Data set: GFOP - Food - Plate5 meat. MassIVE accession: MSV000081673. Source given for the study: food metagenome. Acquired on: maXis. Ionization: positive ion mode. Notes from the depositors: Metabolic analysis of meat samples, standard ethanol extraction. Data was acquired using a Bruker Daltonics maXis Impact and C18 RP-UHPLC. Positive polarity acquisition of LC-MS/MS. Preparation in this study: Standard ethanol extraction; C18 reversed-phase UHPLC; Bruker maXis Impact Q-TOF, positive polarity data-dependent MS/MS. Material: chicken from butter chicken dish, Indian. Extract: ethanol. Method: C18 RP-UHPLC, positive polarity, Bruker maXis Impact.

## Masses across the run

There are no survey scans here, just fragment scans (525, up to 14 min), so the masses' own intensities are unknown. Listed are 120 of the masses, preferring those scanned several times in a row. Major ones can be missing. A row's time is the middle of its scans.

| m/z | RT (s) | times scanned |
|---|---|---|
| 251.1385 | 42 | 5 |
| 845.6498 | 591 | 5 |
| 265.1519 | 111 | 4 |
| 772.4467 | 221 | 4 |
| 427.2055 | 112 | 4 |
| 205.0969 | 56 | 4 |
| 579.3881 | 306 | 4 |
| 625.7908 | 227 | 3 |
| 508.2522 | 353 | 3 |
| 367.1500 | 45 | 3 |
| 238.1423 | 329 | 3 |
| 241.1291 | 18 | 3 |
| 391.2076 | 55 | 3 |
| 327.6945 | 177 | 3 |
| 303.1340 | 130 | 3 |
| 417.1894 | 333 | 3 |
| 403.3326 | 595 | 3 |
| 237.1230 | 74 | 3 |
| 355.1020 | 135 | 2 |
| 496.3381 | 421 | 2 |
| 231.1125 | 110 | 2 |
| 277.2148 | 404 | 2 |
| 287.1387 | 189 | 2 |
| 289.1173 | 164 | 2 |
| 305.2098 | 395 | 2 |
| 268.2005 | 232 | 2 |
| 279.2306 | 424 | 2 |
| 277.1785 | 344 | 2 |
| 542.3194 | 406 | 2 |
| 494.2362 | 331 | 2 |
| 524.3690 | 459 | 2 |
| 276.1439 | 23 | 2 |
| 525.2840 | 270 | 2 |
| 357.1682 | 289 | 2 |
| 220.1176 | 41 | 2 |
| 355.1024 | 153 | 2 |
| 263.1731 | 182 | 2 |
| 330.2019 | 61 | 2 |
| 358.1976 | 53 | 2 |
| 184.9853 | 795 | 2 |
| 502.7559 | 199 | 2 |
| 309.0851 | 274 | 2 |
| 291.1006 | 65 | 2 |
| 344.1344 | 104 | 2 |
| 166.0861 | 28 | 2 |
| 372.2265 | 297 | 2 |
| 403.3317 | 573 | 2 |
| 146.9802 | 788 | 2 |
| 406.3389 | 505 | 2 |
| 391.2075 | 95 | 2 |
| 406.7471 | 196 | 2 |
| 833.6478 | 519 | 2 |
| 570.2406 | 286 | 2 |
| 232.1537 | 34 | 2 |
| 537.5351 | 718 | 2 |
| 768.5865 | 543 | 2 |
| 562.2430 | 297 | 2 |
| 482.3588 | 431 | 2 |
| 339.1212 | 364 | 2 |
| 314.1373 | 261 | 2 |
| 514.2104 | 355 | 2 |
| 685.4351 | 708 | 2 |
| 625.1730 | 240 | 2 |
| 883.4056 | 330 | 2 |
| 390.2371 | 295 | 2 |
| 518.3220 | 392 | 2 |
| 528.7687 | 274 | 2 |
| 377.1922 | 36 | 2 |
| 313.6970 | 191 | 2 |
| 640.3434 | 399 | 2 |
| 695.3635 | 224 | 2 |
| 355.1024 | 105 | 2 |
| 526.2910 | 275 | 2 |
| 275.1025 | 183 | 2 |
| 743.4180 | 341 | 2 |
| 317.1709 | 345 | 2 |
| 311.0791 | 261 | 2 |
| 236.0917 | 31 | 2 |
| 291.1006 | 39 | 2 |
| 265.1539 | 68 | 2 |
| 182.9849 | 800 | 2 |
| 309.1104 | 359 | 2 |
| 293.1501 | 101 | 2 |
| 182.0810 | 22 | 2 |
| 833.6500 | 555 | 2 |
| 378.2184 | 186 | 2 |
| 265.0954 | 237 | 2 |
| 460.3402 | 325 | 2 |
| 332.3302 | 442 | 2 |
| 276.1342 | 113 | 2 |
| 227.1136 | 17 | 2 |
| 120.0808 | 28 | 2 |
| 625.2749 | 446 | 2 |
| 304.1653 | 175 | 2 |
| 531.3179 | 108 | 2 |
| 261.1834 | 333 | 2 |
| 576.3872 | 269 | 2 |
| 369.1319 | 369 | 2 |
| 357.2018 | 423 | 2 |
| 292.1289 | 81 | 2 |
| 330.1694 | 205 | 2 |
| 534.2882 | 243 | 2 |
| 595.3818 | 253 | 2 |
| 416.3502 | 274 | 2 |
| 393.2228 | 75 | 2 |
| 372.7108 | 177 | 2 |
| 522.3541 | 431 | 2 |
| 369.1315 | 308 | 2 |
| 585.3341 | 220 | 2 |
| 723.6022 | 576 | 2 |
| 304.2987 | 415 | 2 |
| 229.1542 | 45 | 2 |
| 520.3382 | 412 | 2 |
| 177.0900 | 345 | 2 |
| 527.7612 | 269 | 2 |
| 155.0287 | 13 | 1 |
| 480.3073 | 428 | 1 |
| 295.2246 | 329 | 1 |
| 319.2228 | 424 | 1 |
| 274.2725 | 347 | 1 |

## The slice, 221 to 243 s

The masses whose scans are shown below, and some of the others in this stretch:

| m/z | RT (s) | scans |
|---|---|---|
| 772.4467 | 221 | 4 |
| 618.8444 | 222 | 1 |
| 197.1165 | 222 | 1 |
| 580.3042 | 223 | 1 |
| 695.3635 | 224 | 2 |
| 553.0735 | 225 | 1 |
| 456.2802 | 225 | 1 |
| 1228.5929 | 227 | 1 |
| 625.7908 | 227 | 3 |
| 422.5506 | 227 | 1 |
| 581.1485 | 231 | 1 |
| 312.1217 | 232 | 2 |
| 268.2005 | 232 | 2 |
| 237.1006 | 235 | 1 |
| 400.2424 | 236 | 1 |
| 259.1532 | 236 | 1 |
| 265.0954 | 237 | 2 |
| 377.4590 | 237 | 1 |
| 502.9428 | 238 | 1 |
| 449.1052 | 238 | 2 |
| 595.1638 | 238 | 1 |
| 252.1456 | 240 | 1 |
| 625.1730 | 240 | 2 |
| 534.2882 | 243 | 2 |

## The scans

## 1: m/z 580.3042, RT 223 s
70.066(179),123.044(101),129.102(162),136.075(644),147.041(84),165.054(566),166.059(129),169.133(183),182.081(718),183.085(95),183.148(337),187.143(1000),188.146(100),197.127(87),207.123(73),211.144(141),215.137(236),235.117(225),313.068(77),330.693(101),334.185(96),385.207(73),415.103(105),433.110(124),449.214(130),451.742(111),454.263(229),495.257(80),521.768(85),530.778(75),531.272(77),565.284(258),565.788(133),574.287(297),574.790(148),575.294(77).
Unassigned.

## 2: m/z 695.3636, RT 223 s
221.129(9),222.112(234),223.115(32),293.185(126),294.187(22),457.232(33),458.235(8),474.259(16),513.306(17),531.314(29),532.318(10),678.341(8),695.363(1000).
Likely formula C37H50N4O9 ([M+H]+, ion C37H51N4O9+). Confidence 0.99. Class: Phenols.
Annotated peaks:
695.363 C37H51N4O9+ precursor
474.259 C25H36N3O6+
457.232 C25H33N2O6+
293.185 C16H25N2O3+
222.112 C12H16NO3+
Possible structures for C37H50N4O9 [M+H]+ (probability):
NCCCN(CCCCN(CCCNC(=O)CCc1ccc(O)c(O)c1)C(=O)CCc1ccc(O)c(O)c1)C(=O)CCc1ccc(O)c(O)c1: 0.19
O=C(CCc1ccc(O)c(O)c1)NCCCNCCCCN(CCCNC(=O)CCc1ccc(O)c(O)c1)C(=O)CCc1ccc(O)c(O)c1 (in silico): 0.19
something else: 0.62

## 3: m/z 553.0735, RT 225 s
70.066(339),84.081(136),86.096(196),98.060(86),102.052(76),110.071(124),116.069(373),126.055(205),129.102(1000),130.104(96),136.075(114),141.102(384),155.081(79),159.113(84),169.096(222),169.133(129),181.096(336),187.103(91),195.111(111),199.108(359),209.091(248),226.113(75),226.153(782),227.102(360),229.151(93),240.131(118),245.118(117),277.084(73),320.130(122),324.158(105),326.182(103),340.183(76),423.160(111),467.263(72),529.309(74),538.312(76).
By mass alone: 126.055 C6H8NO2+, 116.069 C5H10NO2+, 86.096 C5H12N+, 84.081 C5H10N+.

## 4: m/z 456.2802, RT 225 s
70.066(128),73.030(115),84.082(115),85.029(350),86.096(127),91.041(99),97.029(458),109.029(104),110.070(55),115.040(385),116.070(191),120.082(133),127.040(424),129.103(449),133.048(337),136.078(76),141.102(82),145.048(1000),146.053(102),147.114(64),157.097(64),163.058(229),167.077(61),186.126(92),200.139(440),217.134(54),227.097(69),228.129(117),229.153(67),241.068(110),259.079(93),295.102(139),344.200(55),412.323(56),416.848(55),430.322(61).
Likely formula C20H38O10 ([M+NH4]+, ion C20H42NO10+). Confidence 0.80.
Annotated peaks:
241.068 C11H13O6+
186.126 C13H16N+
145.048 C6H9O4+
133.048 C5H9O4+
127.040 C6H7O3+
115.040 C5H7O3+
109.029 C6H5O2+
97.029 C5H5O2+
85.029 C4H5O2+
Possible structures for C20H38O10 [M+NH4]+ (probability):
CCCCCCCCCOC1OC(COC2OCC(O)C(O)C2O)C(O)C(O)C1O (in silico): 0.12
CCCCCCCCOC1OC(COC2OC(C)C(O)C(O)C2O)C(O)C(O)C1O: 0.11
CCCCCCCCOC1OC(COC2OC(CO)C(O)CC2O)C(O)C(O)C1O: 0.06
something else: 0.71

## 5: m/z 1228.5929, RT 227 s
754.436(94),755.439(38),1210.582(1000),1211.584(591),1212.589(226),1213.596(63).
Likely formula C56H93NO28 ([M+H]+, ion C56H94NO28+). Confidence 0.75.
Annotated peaks:
1211.584 C56H93NO27+•
1210.582 C56H92NO27+ loss of H2O

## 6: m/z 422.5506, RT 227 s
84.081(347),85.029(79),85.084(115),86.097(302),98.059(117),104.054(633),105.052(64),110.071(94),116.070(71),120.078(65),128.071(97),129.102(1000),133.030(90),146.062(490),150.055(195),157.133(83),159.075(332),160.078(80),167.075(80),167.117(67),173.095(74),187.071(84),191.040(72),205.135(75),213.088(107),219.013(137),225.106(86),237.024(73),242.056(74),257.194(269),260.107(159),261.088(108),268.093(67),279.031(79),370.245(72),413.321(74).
By mass alone: 128.071 C6H10NO2+, 116.070 C5H10NO2+, 86.097 C5H12N+, 85.029 C4H5O2+, 84.081 C5H10N+.

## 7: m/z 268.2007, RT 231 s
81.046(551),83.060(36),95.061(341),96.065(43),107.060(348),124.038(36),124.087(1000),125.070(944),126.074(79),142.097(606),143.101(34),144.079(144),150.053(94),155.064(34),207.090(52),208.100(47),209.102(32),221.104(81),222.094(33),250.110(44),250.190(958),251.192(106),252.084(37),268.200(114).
[M+H]+ of C14H25N3O2; best candidate, uncertain: CCCCCCCC(=O)NC(CO)Cc1cnc[nH]1. Confidence 0.63. Class: Fatty Acyls.
Annotated peaks:
268.200 C14H26N3O2+ precursor
250.190 C14H24N3O+ loss of H2O
144.079 C10H10N+
142.097 C6H12N3O+ loss of C8H14O
125.070 C6H9N2O+ loss of C8H17NO
124.087 C6H10N3+ loss of C8H16O2
107.060 C6H7N2+ loss of C8H19NO2
95.061 C5H7N2+ loss of C9H19NO2
81.046 C4H5N2+ loss of C10H21NO2
Possible structures for C14H25N3O2 [M+H]+ (probability):
CCCCCCCC(=O)NC(CO)Cc1cnc[nH]1: 0.63
something else: 0.37

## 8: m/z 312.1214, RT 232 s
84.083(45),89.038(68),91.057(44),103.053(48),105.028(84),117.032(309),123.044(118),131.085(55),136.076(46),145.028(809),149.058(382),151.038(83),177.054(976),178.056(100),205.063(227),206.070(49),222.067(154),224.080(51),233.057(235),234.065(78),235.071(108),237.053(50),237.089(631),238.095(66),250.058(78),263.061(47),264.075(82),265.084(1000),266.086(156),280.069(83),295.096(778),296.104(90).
Ion formula C18H18NO4+; adduct and structure open. Confidence 1.00.
Annotated peaks:
295.096 C18H15O4+ loss of NH3
265.084 C17H13O3+ loss of CH5NO
237.089 C16H13O2+ loss of C2H5NO2
237.053 C15H9O3+ loss of C3H9NO
222.067 C15H10O2+•
177.054 C10H9O3+ loss of C8H9NO
151.038 C8H7O3+ loss of C10H11NO
145.028 C9H5O2+ loss of C9H13NO2
136.076 C8H10NO+ loss of C10H8O3
131.085 C10H11+ loss of C8H7NO4
123.044 C7H7O2+ loss of C11H11NO2
117.032 C8H5O+ loss of C10H13NO3
103.053 C8H7+
89.038 C7H5+

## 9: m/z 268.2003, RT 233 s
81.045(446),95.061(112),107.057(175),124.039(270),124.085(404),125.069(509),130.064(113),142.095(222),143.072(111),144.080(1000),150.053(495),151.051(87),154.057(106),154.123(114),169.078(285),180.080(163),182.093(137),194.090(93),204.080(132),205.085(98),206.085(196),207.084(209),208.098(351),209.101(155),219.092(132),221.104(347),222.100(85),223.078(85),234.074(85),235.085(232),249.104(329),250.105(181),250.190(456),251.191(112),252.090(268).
Likely CCCCCCCC(=O)NC(CO)Cc1cnc[nH]1 (C14H25N3O2, [M+H]+).

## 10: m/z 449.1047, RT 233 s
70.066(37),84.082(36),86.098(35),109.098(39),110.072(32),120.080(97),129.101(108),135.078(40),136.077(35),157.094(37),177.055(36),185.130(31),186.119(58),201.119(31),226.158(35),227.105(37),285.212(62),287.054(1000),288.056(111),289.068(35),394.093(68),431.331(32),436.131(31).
Mass differences fit C6H10O5 to 287.054. By mass alone: 120.080 C8H10N+.

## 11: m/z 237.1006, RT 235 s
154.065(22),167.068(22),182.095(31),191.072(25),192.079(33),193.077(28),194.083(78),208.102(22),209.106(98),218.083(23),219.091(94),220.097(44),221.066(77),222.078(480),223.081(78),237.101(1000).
[M+H]+ of C15H12N2O; best candidate, uncertain: 7,12-dihydro-6H-indolo[2,3-a]quinolizin-4-one, O=c1cccc2n1CCc1c-2[nH]c2ccccc12. Confidence 0.53.
Annotated peaks:
237.101 C15H13N2O+ precursor
222.078 C14H10N2O+•
219.091 C15H11N2+ loss of H2O
209.106 C14H13N2+ loss of CO
194.083 C13H10N2+•
193.077 C13H9N2+ loss of C2H4O
192.079 C14H10N+ loss of CH3NO
182.095 C13H12N+ loss of C2HNO
154.065 C11H8N+ loss of C4H5NO
Possible structures for C15H12N2O [M+H]+ (probability):
7,12-dihydro-6H-indolo[2,3-a]quinolizin-4-one, O=c1cccc2n1CCc1c-2[nH]c2ccccc12: 0.53
CN1c2cccc3c2N2c4c(cccc4O3)CC12: 0.03
something else: 0.44

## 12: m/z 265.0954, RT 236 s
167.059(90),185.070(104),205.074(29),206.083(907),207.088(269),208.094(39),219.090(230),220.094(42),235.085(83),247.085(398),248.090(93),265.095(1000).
Likely Perlolyrine, OCc1ccc(-c2nccc3c2[nH]c2ccccc23)o1 (C16H12N2O2, [M+H]+). Confidence 0.74.
Annotated peaks:
265.095 C16H13N2O2+ precursor
247.085 C16H11N2O+ loss of H2O
235.085 C15H11N2O+ loss of CH2O
219.090 C15H11N2+ loss of CH2O2
206.083 C14H10N2+•
185.070 C11H9N2O+ loss of C5H4O
167.059 C11H7N2+ from *c1nccc2c1[nH]c1ccccc12
Possible structures for C16H12N2O2 [M+H]+ (probability):
Perlolyrine, OCc1ccc(-c2nccc3c2[nH]c2ccccc23)o1: 0.74
something else: 0.26

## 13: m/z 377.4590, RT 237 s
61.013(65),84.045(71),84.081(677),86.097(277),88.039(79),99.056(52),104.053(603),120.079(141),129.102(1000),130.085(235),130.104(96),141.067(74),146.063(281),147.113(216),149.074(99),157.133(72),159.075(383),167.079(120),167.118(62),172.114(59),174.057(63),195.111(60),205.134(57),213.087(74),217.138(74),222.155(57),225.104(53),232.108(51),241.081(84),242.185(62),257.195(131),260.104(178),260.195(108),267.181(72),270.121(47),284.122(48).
By mass alone: 88.039 C3H6NO2+, 86.097 C5H12N+, 84.081 C5H10N+, 84.045 C4H6NO+.

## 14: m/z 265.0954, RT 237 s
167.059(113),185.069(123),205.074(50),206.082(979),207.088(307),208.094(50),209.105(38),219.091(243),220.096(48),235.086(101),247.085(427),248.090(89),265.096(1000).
Likely Perlolyrine, OCc1ccc(-c2nccc3c2[nH]c2ccccc23)o1 (C16H12N2O2, [M+H]+). Confidence 0.74.
Annotated peaks:
265.096 C16H13N2O2+ precursor
247.085 C16H11N2O+ loss of H2O
235.086 C15H11N2O+ loss of CH2O
219.091 C15H11N2+ loss of CH2O2
206.082 C14H10N2+•
205.074 C14H9N2+ loss of C2H4O2
185.069 C11H9N2O+ loss of C5H4O
167.059 C11H7N2+ from *c1nccc2c1[nH]c1ccccc12
Possible structures for C16H12N2O2 [M+H]+ (probability):
Perlolyrine, OCc1ccc(-c2nccc3c2[nH]c2ccccc23)o1: 0.74
something else: 0.26

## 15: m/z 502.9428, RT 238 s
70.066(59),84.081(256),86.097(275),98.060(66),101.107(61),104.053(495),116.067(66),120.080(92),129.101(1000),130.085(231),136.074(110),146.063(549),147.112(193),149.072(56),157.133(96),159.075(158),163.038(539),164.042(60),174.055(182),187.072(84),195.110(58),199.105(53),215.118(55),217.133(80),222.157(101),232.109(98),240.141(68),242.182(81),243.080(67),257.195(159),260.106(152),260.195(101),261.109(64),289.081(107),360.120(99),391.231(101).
By mass alone: 120.080 C8H10N+, 101.107 C5H13N2+, 86.097 C5H12N+, 84.081 C5H10N+, 70.066 C4H8N+.

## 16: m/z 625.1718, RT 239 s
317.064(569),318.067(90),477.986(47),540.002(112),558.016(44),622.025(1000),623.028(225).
Ion formula C28H33O16+; adduct and structure open. Much of the strong signal is not assigned to this ion.

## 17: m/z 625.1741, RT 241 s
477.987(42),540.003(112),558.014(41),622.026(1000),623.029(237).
Ion formula C28H33O16+; adduct and structure open. Much of the strong signal is not assigned to this ion.

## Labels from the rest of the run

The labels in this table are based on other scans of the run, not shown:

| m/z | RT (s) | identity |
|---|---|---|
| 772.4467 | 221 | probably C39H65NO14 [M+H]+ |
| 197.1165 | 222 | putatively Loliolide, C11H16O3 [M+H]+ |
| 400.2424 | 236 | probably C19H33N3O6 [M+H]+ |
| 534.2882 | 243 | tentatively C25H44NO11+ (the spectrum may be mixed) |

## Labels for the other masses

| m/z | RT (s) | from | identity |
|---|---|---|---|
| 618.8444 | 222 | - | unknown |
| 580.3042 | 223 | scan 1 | unknown |
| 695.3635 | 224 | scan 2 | probably C37H50N4O9 [M+H]+ |
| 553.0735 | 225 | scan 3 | unknown |
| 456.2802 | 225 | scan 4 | probably C20H38O10 [M+NH4]+ |
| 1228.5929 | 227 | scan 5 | probably C56H93NO28 [M+H]+ |
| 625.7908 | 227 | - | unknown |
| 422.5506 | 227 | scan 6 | unknown |
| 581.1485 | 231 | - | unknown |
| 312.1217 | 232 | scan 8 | C18H18NO4+ |
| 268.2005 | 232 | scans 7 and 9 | likely CCCCCCCC(=O)NC(CO)Cc1cnc[nH]1, C14H25N3O2 [M+H]+ |
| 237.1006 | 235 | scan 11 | tentatively 7,12-dihydro-6H-indolo[2,3-a]quinolizin-4-one, C15H12N2O [M+H]+ |
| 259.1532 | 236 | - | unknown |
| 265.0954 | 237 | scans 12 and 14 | likely Perlolyrine, C16H12N2O2 [M+H]+ |
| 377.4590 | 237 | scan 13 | unknown |
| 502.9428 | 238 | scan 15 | unknown |
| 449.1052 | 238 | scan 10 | unknown |
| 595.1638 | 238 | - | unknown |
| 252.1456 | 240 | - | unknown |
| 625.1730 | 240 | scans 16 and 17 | probably C28H33O16+ (the spectrum may be mixed) |